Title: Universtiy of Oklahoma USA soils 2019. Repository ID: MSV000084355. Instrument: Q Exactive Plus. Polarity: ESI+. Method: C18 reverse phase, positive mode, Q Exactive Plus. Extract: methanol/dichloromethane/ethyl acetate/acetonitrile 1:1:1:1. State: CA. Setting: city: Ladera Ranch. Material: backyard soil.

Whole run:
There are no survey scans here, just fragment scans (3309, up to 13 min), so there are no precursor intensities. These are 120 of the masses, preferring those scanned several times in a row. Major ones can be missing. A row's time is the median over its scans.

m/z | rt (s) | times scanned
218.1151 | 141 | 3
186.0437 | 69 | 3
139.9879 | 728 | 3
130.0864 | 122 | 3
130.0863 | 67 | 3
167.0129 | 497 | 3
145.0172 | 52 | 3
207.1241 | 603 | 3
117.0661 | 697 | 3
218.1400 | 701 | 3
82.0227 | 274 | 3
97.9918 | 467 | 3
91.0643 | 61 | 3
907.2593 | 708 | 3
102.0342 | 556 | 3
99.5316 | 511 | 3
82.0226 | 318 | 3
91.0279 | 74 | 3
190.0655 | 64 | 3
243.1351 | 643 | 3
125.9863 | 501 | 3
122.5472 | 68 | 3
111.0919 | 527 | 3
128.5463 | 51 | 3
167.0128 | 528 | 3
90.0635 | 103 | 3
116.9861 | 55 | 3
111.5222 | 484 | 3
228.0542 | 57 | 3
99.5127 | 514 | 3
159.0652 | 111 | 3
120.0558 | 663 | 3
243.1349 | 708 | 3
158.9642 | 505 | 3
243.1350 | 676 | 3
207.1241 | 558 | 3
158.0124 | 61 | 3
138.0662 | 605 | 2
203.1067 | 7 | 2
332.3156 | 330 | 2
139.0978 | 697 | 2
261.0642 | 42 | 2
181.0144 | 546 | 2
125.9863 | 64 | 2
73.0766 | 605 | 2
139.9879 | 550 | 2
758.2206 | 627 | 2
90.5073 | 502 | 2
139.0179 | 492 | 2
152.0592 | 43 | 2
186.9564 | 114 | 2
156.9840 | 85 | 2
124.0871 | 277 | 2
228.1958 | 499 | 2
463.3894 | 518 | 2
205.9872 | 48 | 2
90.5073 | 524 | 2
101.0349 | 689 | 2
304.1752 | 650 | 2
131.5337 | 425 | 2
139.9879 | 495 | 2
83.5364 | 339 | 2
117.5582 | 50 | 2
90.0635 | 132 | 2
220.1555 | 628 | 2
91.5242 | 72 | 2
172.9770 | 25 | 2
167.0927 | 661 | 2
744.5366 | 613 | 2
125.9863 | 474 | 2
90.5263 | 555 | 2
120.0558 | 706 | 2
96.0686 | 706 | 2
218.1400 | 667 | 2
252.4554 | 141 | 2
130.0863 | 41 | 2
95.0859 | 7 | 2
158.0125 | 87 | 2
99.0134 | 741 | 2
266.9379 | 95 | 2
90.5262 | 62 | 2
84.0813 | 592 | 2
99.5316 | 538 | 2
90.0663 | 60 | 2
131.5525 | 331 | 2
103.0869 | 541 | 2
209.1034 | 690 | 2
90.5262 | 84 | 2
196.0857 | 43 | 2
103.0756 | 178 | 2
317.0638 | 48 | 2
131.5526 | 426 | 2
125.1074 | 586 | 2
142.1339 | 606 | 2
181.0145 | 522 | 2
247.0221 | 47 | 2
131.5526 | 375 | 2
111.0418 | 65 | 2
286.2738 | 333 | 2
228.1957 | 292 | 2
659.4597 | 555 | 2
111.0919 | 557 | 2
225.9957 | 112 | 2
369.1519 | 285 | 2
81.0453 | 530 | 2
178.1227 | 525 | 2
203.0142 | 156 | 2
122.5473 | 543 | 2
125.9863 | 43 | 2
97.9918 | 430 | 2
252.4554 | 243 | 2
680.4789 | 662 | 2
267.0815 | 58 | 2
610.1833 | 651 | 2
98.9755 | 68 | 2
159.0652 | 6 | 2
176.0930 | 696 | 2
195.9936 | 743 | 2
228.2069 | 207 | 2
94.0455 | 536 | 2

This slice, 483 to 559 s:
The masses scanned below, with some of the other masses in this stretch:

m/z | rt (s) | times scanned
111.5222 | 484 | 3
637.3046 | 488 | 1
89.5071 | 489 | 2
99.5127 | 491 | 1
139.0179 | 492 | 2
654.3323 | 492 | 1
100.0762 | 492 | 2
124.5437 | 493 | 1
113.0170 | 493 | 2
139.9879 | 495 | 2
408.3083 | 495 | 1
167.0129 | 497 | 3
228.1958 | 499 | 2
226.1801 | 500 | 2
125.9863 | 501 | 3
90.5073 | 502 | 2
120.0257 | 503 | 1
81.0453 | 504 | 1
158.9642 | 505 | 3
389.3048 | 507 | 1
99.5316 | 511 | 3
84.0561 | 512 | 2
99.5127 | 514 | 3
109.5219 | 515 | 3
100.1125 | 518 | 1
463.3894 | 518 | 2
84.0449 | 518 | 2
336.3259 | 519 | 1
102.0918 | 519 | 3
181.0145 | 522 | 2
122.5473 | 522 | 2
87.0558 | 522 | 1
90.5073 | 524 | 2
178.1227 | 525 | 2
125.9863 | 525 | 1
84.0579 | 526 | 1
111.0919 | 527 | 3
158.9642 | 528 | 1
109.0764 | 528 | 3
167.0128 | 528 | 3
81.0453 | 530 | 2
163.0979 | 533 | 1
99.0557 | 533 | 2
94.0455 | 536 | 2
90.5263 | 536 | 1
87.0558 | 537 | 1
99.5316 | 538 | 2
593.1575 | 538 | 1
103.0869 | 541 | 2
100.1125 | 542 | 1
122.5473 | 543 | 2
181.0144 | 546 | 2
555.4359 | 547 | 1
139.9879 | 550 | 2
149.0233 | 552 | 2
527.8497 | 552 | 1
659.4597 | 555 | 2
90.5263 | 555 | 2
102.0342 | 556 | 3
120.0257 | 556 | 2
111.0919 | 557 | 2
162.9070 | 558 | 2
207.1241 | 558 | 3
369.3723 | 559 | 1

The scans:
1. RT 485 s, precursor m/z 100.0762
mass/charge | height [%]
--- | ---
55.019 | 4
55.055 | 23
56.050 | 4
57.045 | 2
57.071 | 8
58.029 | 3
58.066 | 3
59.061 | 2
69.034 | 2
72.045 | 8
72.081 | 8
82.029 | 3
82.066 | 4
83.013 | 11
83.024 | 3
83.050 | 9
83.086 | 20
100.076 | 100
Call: C5H10NO+; most likely C5H9NO as [M+H]+. No structure assigned. (p = 0.71).
Annotated peaks:
  55.019: C3H3O+ (loss of C2H7N)
  55.055: C4H7+ (loss of CH3NO)
  56.050: C3H6N+ (loss of C2H4O)
  57.071: C4H9+ (loss of HNCO)
  58.029: C2H4NO+ (loss of C3H6)
  58.066: C3H8N+ (loss of C2H2O)
  69.034: C4H5O+ (loss of CH5N)
  72.045: C3H6NO+ (loss of C2H4)
  72.081: C4H10N+ (loss of CO)
  82.066: C5H8N+ (loss of H2O)
  83.050: C5H7O+ (loss of NH3)
  100.076: C5H10NO+ (precursor)

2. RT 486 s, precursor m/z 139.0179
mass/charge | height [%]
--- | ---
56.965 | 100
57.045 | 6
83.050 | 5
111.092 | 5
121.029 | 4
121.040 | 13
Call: Likely calcium adduct ion: CaC4H7N2O+. A better scan would help confirm this. (p = 0.90)

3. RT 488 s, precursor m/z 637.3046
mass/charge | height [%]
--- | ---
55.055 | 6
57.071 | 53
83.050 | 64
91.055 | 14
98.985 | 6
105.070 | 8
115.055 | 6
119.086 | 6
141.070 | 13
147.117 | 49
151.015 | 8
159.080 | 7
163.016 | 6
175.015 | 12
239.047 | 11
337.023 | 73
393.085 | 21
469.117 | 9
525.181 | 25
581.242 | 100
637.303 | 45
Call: Ion formula probably C33H51O8P2+. (p = 0.66).
Annotated peaks:
  55.055: C4H7+
  57.071: C4H9+
  83.050: C5H7O+
  91.055: C7H7+
  98.985: H4O4P+
  105.070: C8H9+
  115.055: C9H7+
  119.086: C9H11+
  141.070: C11H9+
  147.117: C11H15+
  151.015: C4H8O4P+
  159.080: C11H11O+
  163.016: C5H8O4P+
  175.015: C6H8O4P+
  239.047: C11H12O4P+
  337.023: C11H15O8P2+
  393.085: C15H23O8P2+
  469.117: C21H27O8P2+ (loss of C12H24)
  525.181: C25H35O8P2+ (loss of C8H16)
  581.242: C29H43O8P2+ (loss of C4H8)
  637.303: C33H51O8P2+ (precursor)

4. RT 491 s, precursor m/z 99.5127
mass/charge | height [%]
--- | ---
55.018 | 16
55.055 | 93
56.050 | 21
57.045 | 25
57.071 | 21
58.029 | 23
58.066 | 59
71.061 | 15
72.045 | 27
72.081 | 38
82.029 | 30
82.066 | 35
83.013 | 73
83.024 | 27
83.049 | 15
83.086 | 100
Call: No annotation.

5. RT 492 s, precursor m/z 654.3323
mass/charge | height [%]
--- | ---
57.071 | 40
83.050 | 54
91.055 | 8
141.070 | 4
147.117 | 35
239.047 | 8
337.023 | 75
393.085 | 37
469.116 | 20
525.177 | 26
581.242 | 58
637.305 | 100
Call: Tentatively CC(C)(C)c1ccc(OP2(=O)OCC3(CO2)COP(=O)(Oc2ccc(C(C)(C)C)cc2C(C)(C)C)OC3)c(C(C)(C)C)c1 (C33H50O8P2, [M+NH4]+). (p = 0.51).
Possible structures for C33H50O8P2 [M+NH4]+ (probability):
  CC(C)(C)c1ccc(OP2(=O)OCC3(CO2)COP(=O)(Oc2ccc(C(C)(C)C)cc2C(C)(C)C)OC3)c(C(C)(C)C)c1 (0.51)
  other (0.49)
Annotated peaks:
  57.071: C4H9+
  83.050: C5H7O+
  91.055: C7H7+
  141.070: C11H9+
  147.117: C11H15+
  239.047: C11H12O4P+
  393.085: C15H23O8P2+
  581.242: C29H43O8P2+ (loss of C4H11N)
  637.305: C33H51O8P2+ (loss of NH3)

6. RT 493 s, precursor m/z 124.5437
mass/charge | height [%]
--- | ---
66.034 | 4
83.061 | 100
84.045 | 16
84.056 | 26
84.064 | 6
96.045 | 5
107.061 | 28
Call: No annotation.

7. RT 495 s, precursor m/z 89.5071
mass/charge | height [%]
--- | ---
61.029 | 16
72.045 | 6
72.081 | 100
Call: No annotation.

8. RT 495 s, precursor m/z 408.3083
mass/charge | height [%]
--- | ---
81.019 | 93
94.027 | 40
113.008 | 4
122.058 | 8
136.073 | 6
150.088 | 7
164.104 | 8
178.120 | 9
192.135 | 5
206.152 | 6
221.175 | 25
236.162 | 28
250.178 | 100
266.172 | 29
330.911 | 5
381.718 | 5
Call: Formula candidates: C22H43NNaO4+, score 0.08.

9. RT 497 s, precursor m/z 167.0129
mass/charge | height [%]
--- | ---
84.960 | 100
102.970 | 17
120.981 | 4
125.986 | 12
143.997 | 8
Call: Reads as inorganic or metal-containing ion. (p = 0.80)

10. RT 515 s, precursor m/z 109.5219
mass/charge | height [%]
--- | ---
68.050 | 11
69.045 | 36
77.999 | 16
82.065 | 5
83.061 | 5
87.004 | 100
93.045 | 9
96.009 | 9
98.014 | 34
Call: Not annotated.

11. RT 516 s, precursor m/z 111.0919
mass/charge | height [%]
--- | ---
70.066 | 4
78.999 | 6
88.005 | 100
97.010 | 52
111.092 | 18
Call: Composition C6H11N2+; not identified further. A better scan would help confirm this. Some main peaks are unassigned, so the spectrum may be mixed.

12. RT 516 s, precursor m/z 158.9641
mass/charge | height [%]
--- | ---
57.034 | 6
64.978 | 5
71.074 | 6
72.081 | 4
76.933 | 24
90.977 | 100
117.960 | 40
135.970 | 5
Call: Reads as salt cluster ion. (p = 0.80)

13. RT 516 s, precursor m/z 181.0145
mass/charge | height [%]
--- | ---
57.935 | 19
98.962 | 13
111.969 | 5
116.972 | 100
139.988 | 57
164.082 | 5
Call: Reads as inorganic or metal-containing ion. (p = 0.80)

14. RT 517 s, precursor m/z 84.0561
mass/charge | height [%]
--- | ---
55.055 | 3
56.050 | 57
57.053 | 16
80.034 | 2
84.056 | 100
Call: C3H6N3+; most likely C3H5N3 as [M+H]+. No structure assigned.

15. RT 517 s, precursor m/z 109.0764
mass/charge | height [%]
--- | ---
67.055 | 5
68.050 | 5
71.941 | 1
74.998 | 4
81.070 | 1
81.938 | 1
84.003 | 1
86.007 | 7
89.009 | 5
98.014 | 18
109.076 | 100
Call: C6H9N2+; most likely C6H8N2 as [M+H]+. No structure assigned.

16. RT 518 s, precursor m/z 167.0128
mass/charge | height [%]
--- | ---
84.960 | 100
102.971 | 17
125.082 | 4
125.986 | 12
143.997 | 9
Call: Reads as inorganic or metal-containing ion. (p = 0.80)

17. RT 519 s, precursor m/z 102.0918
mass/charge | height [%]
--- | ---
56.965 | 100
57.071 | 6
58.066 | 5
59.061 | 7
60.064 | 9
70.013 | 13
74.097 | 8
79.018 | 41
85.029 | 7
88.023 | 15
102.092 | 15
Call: Ion formula probably C5H12NO+. May be an in-source fragment. Some main peaks are unassigned, so the spectrum may be mixed.

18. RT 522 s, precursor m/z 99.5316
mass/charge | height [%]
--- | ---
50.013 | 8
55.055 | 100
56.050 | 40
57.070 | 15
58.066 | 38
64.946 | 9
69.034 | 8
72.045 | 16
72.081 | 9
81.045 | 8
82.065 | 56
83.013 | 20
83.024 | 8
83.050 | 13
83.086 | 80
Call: No confident match or formula.

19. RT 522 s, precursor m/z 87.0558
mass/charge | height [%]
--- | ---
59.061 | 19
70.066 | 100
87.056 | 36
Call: Composition C3H7N2O+; not identified further. A better scan would help confirm this.

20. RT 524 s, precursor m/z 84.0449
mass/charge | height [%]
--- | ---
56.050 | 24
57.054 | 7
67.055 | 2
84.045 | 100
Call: Composition C4H6NO+; not identified further. A better scan would help confirm this. (p = 0.98).
Annotated peaks:
  56.050: C3H6N+ (loss of CO)
  84.045: C4H6NO+ (precursor)

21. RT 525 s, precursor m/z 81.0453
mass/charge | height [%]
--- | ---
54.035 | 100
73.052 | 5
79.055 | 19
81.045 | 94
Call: C4H5N2+; most likely C4H4N2 as [M+H]+. No structure assigned. (p = 0.72).
Possible structures for C4H4N2 [M+H]+ (probability):
  Pyrimidine, c1cncnc1 (0.10)
  Pyrazine, c1cnccn1 (0.08)
  other (0.82)
Annotated peaks:
  54.035: C3H4N+ (loss of HCN)
  81.045: C4H5N2+ (precursor)

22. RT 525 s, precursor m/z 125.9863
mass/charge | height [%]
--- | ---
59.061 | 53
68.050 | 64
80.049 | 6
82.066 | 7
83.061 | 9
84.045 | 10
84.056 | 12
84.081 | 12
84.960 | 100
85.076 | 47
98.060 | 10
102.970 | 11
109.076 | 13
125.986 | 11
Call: Reads as inorganic or metal-containing ion. A better scan would help confirm this. (p = 0.76)

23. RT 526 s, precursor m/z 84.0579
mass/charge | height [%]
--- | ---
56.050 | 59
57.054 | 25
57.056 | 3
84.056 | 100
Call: C3H6N3+; most likely C3H5N3 as [M+H]+. No structure assigned.

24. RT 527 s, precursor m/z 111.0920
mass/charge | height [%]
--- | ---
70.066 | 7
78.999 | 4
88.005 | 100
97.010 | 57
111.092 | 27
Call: Composition C6H11N2+; not identified further. A better scan would help confirm this. Some main peaks are unassigned, so the spectrum may be mixed.

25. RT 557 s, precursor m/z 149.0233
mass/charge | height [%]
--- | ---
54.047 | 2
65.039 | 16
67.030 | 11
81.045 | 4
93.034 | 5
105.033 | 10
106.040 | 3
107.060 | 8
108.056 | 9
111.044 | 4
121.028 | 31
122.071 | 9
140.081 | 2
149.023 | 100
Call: Composition C8H5O3+; not identified further. (p = 0.99).
Annotated peaks:
  65.039: C5H5+ (loss of C3O3)
  93.034: C6H5O+ (loss of C2O2)
  105.033: C7H5O+ (loss of CO2)
  121.028: C7H5O2+ (loss of CO)
  149.023: C8H5O3+ (precursor)

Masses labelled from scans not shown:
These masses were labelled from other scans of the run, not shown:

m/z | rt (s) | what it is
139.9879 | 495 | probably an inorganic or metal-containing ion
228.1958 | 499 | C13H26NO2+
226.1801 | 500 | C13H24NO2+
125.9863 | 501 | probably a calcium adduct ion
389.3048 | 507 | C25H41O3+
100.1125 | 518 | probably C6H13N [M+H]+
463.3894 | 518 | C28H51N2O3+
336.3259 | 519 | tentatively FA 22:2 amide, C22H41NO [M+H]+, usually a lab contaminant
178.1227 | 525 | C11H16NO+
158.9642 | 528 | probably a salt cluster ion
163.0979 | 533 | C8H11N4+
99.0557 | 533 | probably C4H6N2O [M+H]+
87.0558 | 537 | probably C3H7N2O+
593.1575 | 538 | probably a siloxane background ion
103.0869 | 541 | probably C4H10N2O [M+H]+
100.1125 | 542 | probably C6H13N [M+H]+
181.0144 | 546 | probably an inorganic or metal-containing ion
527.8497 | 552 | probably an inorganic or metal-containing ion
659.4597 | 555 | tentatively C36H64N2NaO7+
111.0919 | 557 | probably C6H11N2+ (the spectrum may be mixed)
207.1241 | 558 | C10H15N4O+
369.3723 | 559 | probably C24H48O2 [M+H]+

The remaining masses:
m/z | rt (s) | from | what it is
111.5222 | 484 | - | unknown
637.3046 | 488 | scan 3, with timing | probably [M+H]+ of the molecule that gives 654.3323 (C33H50O8P2), usually a lab contaminant
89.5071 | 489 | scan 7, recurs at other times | unknown (perhaps background, or a peak's tail)
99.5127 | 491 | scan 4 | unknown
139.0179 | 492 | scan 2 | probably a calcium adduct ion
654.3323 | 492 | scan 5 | tentatively CC(C)(C)c1ccc(OP2(=O)OCC3(CO2)COP(=O)(Oc2ccc(C(C)(C)C)cc2C(C)(C)C)OC3)c(C(C)(C)C)c1, C33H50O8P2 [M+NH4]+, usually a lab contaminant
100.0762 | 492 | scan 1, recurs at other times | probably C5H9NO [M+H]+ (perhaps background, or a peak's tail)
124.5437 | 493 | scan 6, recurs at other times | unknown (perhaps background, or a peak's tail)
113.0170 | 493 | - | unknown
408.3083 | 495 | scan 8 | unknown
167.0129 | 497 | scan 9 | probably an inorganic or metal-containing ion
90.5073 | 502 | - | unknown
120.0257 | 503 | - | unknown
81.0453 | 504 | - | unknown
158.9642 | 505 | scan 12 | probably a salt cluster ion
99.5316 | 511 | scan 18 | unknown
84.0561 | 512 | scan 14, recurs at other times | probably C3H5N3 [M+H]+ (perhaps background, or a peak's tail)
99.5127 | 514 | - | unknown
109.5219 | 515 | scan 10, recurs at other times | unknown (perhaps background, or a peak's tail)
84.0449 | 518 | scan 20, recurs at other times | probably C4H6NO+ (perhaps background, or a peak's tail)
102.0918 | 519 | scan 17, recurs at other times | tentatively C5H12NO+ (the spectrum may be mixed) (perhaps background, or a peak's tail)
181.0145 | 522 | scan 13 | probably an inorganic or metal-containing ion
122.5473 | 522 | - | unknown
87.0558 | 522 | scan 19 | probably C3H7N2O+
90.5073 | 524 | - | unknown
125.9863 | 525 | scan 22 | probably an inorganic or metal-containing ion
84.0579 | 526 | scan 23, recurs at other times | probably C3H5N3 [M+H]+ (perhaps background, or a peak's tail)
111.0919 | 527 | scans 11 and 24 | probably C6H11N2+ (the spectrum may be mixed)
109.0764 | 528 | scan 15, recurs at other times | probably C6H8N2 [M+H]+ (perhaps background, or a peak's tail)
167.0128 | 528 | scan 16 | probably an inorganic or metal-containing ion
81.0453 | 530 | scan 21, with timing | probably [M+H-H2O]+ of the molecule that gives 99.0557 (C4H6N2O)
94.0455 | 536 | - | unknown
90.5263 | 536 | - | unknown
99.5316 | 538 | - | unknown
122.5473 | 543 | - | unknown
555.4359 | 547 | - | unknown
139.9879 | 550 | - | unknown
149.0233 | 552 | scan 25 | C8H5O3+
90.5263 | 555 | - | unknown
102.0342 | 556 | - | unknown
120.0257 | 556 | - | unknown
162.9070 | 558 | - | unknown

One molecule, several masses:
- At 492 s, 2 masses probably come from one molecule, tentatively CC(C)(C)c1ccc(OP2(=O)OCC3(CO2)COP(=O)(Oc2ccc(C(C)(C)C)cc2C(C)(C)C)OC3)c(C(C)(C)C)c1 (C33H50O8P2), usually a lab contaminant: 654.3323 [M+NH4]+ and 637.3046 [M+H]+.
- At 533 s, 2 masses probably come from one molecule, C4H6N2O: 99.0557 [M+H]+ and 81.0453 [M+H-H2O]+.